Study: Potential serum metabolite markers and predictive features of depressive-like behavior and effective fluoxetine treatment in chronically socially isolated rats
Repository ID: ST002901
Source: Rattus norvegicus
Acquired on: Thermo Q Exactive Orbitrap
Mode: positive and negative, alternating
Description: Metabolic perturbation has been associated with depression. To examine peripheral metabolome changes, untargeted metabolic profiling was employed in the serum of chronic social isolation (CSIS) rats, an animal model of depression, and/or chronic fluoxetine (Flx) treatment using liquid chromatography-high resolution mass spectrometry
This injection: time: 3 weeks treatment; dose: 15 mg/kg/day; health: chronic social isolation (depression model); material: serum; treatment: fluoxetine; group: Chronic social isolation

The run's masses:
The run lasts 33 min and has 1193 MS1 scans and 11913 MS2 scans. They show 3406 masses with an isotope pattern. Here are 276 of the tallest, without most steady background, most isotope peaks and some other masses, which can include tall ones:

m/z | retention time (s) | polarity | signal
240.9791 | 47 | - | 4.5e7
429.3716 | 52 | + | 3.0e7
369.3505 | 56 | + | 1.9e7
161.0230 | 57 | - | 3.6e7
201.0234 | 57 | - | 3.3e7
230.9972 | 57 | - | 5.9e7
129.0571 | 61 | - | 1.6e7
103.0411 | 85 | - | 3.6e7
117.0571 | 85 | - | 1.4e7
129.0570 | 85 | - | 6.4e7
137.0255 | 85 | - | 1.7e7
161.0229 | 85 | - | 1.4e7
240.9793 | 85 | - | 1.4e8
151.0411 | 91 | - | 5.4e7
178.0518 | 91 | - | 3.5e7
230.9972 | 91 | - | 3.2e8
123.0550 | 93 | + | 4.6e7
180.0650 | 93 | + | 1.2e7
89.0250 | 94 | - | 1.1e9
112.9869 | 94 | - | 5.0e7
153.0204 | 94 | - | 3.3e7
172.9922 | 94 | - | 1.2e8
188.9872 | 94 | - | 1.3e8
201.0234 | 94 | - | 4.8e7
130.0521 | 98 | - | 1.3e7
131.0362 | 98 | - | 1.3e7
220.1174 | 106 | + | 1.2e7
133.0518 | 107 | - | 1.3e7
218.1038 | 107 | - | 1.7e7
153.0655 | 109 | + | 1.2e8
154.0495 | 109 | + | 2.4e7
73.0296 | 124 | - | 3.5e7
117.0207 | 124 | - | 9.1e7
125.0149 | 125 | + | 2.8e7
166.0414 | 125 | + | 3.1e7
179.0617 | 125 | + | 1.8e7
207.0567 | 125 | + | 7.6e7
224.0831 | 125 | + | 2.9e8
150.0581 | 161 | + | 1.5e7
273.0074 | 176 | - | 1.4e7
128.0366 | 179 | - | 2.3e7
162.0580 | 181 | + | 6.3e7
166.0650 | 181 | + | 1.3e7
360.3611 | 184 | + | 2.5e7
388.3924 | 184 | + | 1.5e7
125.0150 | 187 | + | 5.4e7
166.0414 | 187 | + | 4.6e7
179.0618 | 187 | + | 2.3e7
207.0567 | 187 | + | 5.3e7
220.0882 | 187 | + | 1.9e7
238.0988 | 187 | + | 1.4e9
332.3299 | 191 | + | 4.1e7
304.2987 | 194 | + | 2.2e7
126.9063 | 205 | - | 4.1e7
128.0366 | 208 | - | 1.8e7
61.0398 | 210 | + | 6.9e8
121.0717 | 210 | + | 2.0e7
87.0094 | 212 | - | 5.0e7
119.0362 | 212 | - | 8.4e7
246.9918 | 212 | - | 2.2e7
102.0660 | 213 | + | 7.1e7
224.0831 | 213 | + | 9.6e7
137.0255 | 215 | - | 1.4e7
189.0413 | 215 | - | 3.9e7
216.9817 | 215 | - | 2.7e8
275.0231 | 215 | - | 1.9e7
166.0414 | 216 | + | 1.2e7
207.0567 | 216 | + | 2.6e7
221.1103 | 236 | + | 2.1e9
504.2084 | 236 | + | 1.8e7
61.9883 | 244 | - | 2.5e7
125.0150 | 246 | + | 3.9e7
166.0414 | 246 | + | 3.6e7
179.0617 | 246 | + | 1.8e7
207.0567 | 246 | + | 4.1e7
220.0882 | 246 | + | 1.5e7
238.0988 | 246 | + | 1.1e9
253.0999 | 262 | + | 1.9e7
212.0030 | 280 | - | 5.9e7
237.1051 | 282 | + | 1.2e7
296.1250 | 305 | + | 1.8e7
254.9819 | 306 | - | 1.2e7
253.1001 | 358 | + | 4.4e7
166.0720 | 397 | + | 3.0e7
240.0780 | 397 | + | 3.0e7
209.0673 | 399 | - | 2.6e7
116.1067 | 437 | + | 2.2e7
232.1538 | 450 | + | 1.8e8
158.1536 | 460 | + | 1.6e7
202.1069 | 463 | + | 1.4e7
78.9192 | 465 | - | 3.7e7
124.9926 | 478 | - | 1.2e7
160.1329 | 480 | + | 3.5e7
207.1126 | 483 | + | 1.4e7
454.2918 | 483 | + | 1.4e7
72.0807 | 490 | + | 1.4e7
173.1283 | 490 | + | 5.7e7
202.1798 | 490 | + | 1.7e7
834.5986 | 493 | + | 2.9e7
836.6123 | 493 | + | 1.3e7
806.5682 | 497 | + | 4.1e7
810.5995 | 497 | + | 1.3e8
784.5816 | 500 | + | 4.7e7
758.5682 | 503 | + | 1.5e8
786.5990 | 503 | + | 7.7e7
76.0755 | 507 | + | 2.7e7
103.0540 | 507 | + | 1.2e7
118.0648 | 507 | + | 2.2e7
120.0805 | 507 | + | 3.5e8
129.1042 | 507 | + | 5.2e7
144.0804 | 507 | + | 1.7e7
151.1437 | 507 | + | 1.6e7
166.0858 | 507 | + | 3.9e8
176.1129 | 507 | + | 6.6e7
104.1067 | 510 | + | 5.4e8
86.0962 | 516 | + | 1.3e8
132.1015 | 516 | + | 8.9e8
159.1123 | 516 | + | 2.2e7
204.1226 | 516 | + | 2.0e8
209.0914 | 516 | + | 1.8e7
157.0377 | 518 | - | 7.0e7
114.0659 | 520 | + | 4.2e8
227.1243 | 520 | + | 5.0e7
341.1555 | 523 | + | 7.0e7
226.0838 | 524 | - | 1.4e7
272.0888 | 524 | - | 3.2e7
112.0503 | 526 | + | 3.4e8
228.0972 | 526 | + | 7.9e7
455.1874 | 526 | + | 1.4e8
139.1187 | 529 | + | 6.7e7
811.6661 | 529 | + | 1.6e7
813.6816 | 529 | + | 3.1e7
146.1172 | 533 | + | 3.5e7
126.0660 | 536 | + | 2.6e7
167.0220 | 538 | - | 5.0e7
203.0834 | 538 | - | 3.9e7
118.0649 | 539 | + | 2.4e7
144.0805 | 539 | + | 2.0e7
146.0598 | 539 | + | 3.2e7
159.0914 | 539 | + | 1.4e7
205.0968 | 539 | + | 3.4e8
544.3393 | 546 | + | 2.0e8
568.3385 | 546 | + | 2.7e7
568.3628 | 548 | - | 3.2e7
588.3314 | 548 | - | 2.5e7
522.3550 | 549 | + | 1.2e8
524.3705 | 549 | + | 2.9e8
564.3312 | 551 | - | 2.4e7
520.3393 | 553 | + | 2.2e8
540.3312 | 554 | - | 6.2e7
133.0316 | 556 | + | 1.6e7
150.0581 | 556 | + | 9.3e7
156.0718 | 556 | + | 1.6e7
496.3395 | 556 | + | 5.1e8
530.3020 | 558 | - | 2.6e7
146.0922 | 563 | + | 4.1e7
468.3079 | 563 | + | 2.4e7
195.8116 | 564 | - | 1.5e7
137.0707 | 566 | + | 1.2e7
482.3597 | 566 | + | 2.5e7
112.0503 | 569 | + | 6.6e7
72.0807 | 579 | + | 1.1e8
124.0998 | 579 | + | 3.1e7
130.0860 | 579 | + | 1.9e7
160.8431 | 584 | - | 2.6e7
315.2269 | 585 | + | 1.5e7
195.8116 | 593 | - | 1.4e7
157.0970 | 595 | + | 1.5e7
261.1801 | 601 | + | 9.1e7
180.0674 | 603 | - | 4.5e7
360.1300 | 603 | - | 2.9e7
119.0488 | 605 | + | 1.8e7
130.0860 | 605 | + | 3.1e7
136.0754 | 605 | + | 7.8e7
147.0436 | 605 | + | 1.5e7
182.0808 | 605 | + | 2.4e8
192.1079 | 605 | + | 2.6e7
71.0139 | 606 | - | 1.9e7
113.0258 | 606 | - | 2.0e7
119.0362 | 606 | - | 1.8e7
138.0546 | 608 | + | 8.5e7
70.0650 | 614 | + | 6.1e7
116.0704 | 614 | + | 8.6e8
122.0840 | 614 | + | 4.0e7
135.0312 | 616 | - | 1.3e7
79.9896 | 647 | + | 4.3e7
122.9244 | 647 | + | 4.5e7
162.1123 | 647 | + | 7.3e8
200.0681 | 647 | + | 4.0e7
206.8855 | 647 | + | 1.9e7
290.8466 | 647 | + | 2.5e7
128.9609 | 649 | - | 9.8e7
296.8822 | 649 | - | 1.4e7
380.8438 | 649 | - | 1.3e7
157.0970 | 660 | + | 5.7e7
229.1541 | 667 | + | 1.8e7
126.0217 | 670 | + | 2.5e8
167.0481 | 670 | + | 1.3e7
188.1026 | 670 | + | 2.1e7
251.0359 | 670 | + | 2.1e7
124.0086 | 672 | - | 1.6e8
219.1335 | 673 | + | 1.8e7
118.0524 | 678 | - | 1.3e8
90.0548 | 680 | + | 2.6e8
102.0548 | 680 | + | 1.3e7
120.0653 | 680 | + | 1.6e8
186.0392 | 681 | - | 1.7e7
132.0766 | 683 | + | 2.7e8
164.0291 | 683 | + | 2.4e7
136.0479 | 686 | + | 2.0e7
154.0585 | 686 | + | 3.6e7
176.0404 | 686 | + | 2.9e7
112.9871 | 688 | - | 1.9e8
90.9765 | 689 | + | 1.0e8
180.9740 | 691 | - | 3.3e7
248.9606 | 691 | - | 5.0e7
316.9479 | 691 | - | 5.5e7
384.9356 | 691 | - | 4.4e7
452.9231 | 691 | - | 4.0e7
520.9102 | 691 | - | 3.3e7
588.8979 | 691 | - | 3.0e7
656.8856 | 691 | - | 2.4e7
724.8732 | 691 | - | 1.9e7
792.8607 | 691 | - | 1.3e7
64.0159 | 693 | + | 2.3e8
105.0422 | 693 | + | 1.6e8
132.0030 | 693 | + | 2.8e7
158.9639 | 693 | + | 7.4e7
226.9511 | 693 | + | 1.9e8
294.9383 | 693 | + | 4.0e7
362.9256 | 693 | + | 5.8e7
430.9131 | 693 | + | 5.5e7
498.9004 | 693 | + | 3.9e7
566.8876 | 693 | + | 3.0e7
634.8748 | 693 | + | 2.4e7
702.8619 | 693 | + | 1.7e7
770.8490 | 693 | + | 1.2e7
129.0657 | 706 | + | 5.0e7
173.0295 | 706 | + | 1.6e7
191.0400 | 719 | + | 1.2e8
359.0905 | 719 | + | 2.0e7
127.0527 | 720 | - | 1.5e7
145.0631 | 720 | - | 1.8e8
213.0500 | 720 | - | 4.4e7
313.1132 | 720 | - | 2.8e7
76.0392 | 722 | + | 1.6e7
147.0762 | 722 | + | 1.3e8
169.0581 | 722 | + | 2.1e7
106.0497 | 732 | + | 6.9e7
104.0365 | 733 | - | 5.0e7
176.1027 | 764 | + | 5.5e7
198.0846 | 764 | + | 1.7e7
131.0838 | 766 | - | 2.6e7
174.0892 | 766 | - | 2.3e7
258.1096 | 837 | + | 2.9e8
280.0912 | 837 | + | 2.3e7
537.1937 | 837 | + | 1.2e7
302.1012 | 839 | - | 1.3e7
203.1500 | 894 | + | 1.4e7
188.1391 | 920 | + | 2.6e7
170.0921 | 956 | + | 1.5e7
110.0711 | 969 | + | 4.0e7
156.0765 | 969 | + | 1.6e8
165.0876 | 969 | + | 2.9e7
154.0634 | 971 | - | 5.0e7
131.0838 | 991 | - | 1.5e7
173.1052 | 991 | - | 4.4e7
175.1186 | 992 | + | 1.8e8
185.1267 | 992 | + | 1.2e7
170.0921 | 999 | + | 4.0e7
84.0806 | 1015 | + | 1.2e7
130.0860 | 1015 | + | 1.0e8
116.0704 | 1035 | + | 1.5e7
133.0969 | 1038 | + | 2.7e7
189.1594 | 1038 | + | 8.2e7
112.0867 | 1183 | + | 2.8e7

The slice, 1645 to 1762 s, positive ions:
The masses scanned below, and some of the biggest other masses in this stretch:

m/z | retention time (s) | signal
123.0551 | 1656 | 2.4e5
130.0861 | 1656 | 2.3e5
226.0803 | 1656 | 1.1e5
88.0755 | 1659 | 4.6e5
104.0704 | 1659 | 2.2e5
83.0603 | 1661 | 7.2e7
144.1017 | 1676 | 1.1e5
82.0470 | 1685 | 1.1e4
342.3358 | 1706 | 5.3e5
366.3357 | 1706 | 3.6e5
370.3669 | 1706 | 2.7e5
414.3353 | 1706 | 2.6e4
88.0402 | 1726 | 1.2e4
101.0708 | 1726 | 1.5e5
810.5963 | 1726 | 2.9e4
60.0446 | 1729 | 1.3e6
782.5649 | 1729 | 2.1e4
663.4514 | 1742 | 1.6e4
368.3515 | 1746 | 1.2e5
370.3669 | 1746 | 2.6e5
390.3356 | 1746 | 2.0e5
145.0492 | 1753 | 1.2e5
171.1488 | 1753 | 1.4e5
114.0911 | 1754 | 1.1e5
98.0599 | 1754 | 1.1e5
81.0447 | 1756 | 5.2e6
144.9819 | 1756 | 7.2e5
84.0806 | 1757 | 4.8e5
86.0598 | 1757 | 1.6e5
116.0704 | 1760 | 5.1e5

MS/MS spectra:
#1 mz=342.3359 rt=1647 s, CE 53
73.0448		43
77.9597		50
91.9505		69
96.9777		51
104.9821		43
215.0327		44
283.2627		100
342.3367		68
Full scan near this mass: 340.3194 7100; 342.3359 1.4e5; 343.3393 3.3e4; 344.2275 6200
Ion formula probably C21H44NO2+. Much of the strong signal is not assigned to this ion.

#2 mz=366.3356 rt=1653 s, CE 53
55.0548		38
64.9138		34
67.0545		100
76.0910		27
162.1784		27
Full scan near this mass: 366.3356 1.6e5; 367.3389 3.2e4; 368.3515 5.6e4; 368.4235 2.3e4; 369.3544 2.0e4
Ion formula C23H44NO2+; adduct and structure open. (p = 0.96).
Peak assignments: 67.0545 C5H7+; 55.0548 C4H7+

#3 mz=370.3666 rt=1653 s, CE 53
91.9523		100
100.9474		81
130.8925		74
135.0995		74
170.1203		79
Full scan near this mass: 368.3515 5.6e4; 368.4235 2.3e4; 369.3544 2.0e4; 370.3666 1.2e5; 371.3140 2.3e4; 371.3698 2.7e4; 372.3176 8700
Ion formula probably C23H48NO2+. A better scan would help confirm this. Much of the strong signal is not assigned to this ion.

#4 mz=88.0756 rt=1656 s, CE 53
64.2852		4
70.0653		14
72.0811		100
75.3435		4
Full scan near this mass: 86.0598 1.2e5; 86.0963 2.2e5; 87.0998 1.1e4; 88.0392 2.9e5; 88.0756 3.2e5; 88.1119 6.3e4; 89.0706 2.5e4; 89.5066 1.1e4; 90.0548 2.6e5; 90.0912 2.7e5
Likely formula C4H9NO ([M+H]+, ion C4H10NO+). The spectrum may be mixed.

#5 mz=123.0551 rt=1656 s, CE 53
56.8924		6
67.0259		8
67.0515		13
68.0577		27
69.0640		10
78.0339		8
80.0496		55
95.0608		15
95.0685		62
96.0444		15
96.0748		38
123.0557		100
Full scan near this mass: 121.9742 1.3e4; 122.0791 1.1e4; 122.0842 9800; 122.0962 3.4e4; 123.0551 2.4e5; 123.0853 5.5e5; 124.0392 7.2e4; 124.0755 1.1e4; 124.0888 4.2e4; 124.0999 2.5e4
Ion formula C6H7N2O+; adduct and structure open. The spectrum may be mixed.

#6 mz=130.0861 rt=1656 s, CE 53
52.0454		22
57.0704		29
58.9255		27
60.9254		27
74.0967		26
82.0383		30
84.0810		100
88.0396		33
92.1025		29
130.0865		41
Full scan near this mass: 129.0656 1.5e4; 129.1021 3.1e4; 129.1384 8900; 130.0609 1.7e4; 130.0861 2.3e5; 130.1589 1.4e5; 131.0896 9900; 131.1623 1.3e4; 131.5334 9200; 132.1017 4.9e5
Likely formula C6H11NO2 ([M+H]+, ion C6H12NO2+). (p = 0.70). Likely class: Carboxylic acids and derivatives.
Peak assignments: 130.0865 precursor; 88.0396 C3H6NO2+ (C3H6 lost); 84.0810 C5H10N+ (CH2O2 lost); 74.0967 C4H12N+ (C2O2 lost); 57.0704 C4H9+ (C2H3NO2 lost)

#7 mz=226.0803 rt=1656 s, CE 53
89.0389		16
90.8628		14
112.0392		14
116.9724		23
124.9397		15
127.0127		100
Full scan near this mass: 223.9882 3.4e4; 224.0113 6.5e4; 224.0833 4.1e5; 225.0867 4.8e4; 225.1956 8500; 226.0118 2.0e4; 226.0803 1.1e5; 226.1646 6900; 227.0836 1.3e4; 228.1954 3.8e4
Ion formula C12H15ClNO+; adduct and structure open. The selected precursor is its M+2 isotope peak.

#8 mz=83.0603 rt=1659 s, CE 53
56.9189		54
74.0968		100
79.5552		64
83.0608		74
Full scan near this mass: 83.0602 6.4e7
Ion formula C4H7N2+; adduct and structure open. A better scan would help confirm this. Much of the strong signal is not assigned to this ion.

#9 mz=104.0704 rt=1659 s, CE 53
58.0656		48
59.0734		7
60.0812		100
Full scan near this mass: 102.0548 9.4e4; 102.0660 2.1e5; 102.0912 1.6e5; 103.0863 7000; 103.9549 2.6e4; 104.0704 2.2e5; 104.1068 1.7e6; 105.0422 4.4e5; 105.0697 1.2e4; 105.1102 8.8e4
Likely formula C4H9NO2 ([M+H]+, ion C4H10NO2+). (p = 0.74) The spectrum may be mixed.
Peak assignments: 60.0812 C3H10N+ (CO2 lost); 58.0656 C3H8N+ (CH2O2 lost)

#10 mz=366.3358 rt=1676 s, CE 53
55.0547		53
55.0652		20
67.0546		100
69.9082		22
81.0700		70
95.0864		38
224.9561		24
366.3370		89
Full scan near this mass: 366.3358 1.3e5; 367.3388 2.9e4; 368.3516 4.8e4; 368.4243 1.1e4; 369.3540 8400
Ion formula C23H44NO2+; adduct and structure open. (p = 0.99).
Peak assignments: 366.3370 precursor; 95.0864 C7H11+; 81.0700 C6H9+; 67.0546 C5H7+; 55.0547 C4H7+

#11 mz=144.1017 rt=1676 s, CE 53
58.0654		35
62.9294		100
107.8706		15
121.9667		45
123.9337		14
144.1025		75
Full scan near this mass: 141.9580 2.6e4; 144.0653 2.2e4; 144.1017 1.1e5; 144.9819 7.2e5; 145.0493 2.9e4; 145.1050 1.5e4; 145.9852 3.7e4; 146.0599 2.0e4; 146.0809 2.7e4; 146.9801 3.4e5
Ion formula C7H14NO2+; adduct and structure open. Much of the strong signal is not assigned to this ion.

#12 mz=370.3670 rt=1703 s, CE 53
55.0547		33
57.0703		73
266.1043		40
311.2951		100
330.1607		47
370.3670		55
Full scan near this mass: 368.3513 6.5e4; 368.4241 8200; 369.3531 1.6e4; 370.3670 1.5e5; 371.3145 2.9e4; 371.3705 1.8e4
Ion formula C23H48NO2+; adduct and structure open. (p = 0.94).
Peak assignments: 370.3670 precursor; 311.2951 C20H39O2+ (C3H9N lost); 57.0703 C4H9+; 55.0547 C4H7+

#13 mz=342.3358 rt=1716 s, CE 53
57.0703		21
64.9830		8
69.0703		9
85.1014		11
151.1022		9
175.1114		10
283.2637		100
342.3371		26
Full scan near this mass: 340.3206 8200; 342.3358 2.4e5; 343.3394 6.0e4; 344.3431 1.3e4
Likely formula C21H44NO2 ([M]+, ion C21H44NO2+). (p = 0.92). Likely class: Organonitrogen compounds.
Chance of each structure for C21H44NO2 [M]+: hexadecanoylcholine, CCCCCCCCCCCCCCCC(=O)OCC[N+](C)(C)C: 0.55; none of these: 0.45
Peak assignments: 342.3371 precursor; 283.2637 C18H35O2+ (C3H9N lost); 85.1014 C6H13+; 69.0703 C5H9+; 57.0703 C4H9+

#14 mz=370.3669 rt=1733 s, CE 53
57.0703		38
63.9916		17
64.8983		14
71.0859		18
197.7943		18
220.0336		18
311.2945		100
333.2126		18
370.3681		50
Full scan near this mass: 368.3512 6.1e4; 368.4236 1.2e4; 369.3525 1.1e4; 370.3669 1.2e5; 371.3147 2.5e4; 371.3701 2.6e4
Ion formula C23H48NO2+; adduct and structure open. (p = 0.93).
Peak assignments: 370.3681 precursor; 311.2945 C20H39O2+ (C3H9N lost); 71.0859 C5H11+; 57.0703 C4H9+

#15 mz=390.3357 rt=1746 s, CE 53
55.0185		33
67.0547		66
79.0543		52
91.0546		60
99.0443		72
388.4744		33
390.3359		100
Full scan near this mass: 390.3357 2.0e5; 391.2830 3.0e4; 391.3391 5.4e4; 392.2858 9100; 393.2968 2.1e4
Ion formula C25H44NO2+; adduct and structure open. (p = 0.92).
Peak assignments: 390.3359 precursor; 99.0443 C5H7O2+; 91.0546 C7H7+; 79.0543 C6H7+; 67.0547 C5H7+; 55.0185 C3H3O+

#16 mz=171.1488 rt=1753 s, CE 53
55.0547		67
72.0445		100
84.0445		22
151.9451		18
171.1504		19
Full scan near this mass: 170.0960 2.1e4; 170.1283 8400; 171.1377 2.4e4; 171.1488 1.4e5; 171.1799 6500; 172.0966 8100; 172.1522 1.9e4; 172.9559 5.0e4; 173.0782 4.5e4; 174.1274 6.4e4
Likely formula C9H18N2O ([M+H]+, ion C9H19N2O+). (p = 0.71).
Chance of each structure for C9H18N2O [M+H]+: 3-Cyclohexyl-1,1-dimethylurea, CN(C)C(=O)NC1CCCCC1: 0.26; 3-(3-cyclopropylpropyl)-1,1-dimethylurea, CN(C)C(=O)NCCCC1CC1: 0.04; none of these: 0.70
Peak assignments: 171.1504 precursor; 84.0445 C4H6NO+ (C5H13N lost); 72.0445 C3H6NO+ (C6H13N lost); 55.0547 C4H7+

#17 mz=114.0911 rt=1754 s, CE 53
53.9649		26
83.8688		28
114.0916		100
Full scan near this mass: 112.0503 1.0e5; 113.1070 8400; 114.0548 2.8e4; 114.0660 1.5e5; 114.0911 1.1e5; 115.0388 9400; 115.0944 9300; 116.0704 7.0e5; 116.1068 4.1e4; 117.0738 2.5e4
Ion formula C6H12NO+; adduct and structure open. A better scan would help confirm this. The spectrum may be mixed.

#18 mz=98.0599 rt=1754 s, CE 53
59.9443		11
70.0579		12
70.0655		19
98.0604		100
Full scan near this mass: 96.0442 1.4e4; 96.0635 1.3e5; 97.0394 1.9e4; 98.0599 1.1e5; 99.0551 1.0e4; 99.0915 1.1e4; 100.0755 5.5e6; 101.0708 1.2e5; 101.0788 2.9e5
Ion formula C5H8NO+; adduct and structure open.

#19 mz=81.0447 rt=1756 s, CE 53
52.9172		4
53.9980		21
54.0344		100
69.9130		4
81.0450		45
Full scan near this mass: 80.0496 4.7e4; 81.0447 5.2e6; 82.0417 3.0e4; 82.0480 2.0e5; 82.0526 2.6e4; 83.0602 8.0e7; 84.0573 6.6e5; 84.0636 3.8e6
Likely formula C4H4N2 ([M+H]+, ion C4H5N2+). (p = 0.86).
Chance of each structure for C4H4N2 [M+H]+: Pyrimidine, c1cncnc1: 0.37; Pyrazine, c1cnccn1: 0.17; Pyridazine, c1ccnnc1: 0.05; none of these: 0.41
Peak assignments: 81.0450 precursor; 54.0344 C3H4N+ (HCN lost)

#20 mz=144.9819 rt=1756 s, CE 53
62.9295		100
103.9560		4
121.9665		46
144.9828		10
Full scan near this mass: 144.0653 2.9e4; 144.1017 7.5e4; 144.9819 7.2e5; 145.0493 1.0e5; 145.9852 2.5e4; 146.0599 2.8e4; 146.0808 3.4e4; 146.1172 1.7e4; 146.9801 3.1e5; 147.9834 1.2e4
Reads as inorganic or metal-containing ion. (p = 0.80)

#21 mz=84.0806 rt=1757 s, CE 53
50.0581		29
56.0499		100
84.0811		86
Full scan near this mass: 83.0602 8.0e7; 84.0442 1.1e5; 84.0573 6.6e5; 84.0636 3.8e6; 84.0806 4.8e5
Ion formula C5H10N+; adduct and structure open. A better scan would help confirm this. (p = 0.98) The spectrum may be mixed.
Chance of each structure for C5H11NO [M+H-H2O]+: N-Butylformamide, CCCCNC=O: 0.16; Diethylformamide, CCN(C=O)CC: 0.03; none of these: 0.81
Peak assignments: 84.0811 precursor; 56.0499 C3H6N+ (C2H4 lost)

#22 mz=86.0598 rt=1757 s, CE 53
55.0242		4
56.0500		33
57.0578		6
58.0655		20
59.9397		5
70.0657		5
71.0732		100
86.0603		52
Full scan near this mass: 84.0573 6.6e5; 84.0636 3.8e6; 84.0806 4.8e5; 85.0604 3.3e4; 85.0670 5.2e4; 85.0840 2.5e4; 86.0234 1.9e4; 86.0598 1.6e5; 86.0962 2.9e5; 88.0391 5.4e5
Likely formula C4H7NO ([M+H]+, ion C4H8NO+). The spectrum may be mixed.

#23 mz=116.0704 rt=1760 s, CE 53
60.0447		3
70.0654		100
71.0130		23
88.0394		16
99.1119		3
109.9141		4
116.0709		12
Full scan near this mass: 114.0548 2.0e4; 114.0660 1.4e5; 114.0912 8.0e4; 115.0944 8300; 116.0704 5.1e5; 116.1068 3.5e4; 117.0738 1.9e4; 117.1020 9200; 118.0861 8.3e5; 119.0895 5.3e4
Tentatively Proline, O=C(O)C1CCCN1 (C5H9NO2, [M+H]+). (p = 0.59). Likely class: Carboxylic acids and derivatives.
Chance of each structure for C5H9NO2 [M+H]+: Proline, O=C(O)C1CCCN1: 0.59; none of these: 0.41
Peak assignments: 116.0709 precursor; 88.0394 C3H6NO2+ (C2H4 lost); 71.0130 C3H3O2+ (C2H7N lost); 70.0654 C4H8N+ (CH2O2 lost)

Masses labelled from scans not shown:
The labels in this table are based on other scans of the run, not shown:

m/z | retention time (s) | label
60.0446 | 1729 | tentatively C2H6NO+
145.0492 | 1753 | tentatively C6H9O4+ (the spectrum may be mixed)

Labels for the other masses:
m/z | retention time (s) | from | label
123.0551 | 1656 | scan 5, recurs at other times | probably C6H7N2O+ (the spectrum may be mixed) (perhaps background, or a peak's tail)
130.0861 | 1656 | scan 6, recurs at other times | probably C6H11NO2 [M+H]+ (perhaps background, or a peak's tail)
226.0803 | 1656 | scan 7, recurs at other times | perhaps an isotope peak of C12H15ClNO+ (perhaps background, or a peak's tail)
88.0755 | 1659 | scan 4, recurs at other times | probably C4H9NO [M+H]+ (the spectrum may be mixed) (perhaps background, or a peak's tail)
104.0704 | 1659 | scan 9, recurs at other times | probably C4H9NO2 [M+H]+ (the spectrum may be mixed) (perhaps background, or a peak's tail)
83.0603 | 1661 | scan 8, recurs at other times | probably C4H7N2+ (the spectrum may be mixed) (perhaps background, or a peak's tail)
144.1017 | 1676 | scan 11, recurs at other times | probably C7H14NO2+ (the spectrum may be mixed) (perhaps background, or a peak's tail)
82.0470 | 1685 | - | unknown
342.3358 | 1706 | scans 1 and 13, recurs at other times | probably C21H44NO2 [M]+ (perhaps background, or a peak's tail)
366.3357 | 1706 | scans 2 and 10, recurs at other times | C23H44NO2+ (perhaps background, or a peak's tail)
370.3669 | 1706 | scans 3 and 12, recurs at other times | tentatively C23H48NO2+ (the spectrum may be mixed) (perhaps background, or a peak's tail)
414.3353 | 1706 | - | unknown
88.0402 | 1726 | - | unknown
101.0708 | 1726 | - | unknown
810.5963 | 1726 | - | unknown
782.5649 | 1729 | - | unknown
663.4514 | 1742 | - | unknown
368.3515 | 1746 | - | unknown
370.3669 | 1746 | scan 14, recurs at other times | C23H48NO2+ (perhaps background, or a peak's tail)
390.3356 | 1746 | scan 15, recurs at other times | C25H44NO2+ (perhaps background, or a peak's tail)
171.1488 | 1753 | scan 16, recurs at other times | probably C9H18N2O [M+H]+ (perhaps background, or a peak's tail)
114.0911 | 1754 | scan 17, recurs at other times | probably C6H12NO+ (the spectrum may be mixed) (perhaps background, or a peak's tail)
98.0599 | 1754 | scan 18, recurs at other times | probably C5H8NO+ (perhaps background, or a peak's tail)
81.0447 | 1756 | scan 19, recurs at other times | probably C4H4N2 [M+H]+ (perhaps background, or a peak's tail)
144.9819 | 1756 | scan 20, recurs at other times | probably an inorganic or metal-containing ion (perhaps background, or a peak's tail)
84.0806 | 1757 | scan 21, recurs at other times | probably C5H10N+ (the spectrum may be mixed) (perhaps background, or a peak's tail)
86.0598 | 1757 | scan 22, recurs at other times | probably C4H7NO [M+H]+ (the spectrum may be mixed) (perhaps background, or a peak's tail)
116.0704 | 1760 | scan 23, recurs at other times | tentatively Proline, C5H9NO2 [M+H]+ (perhaps background, or a peak's tail)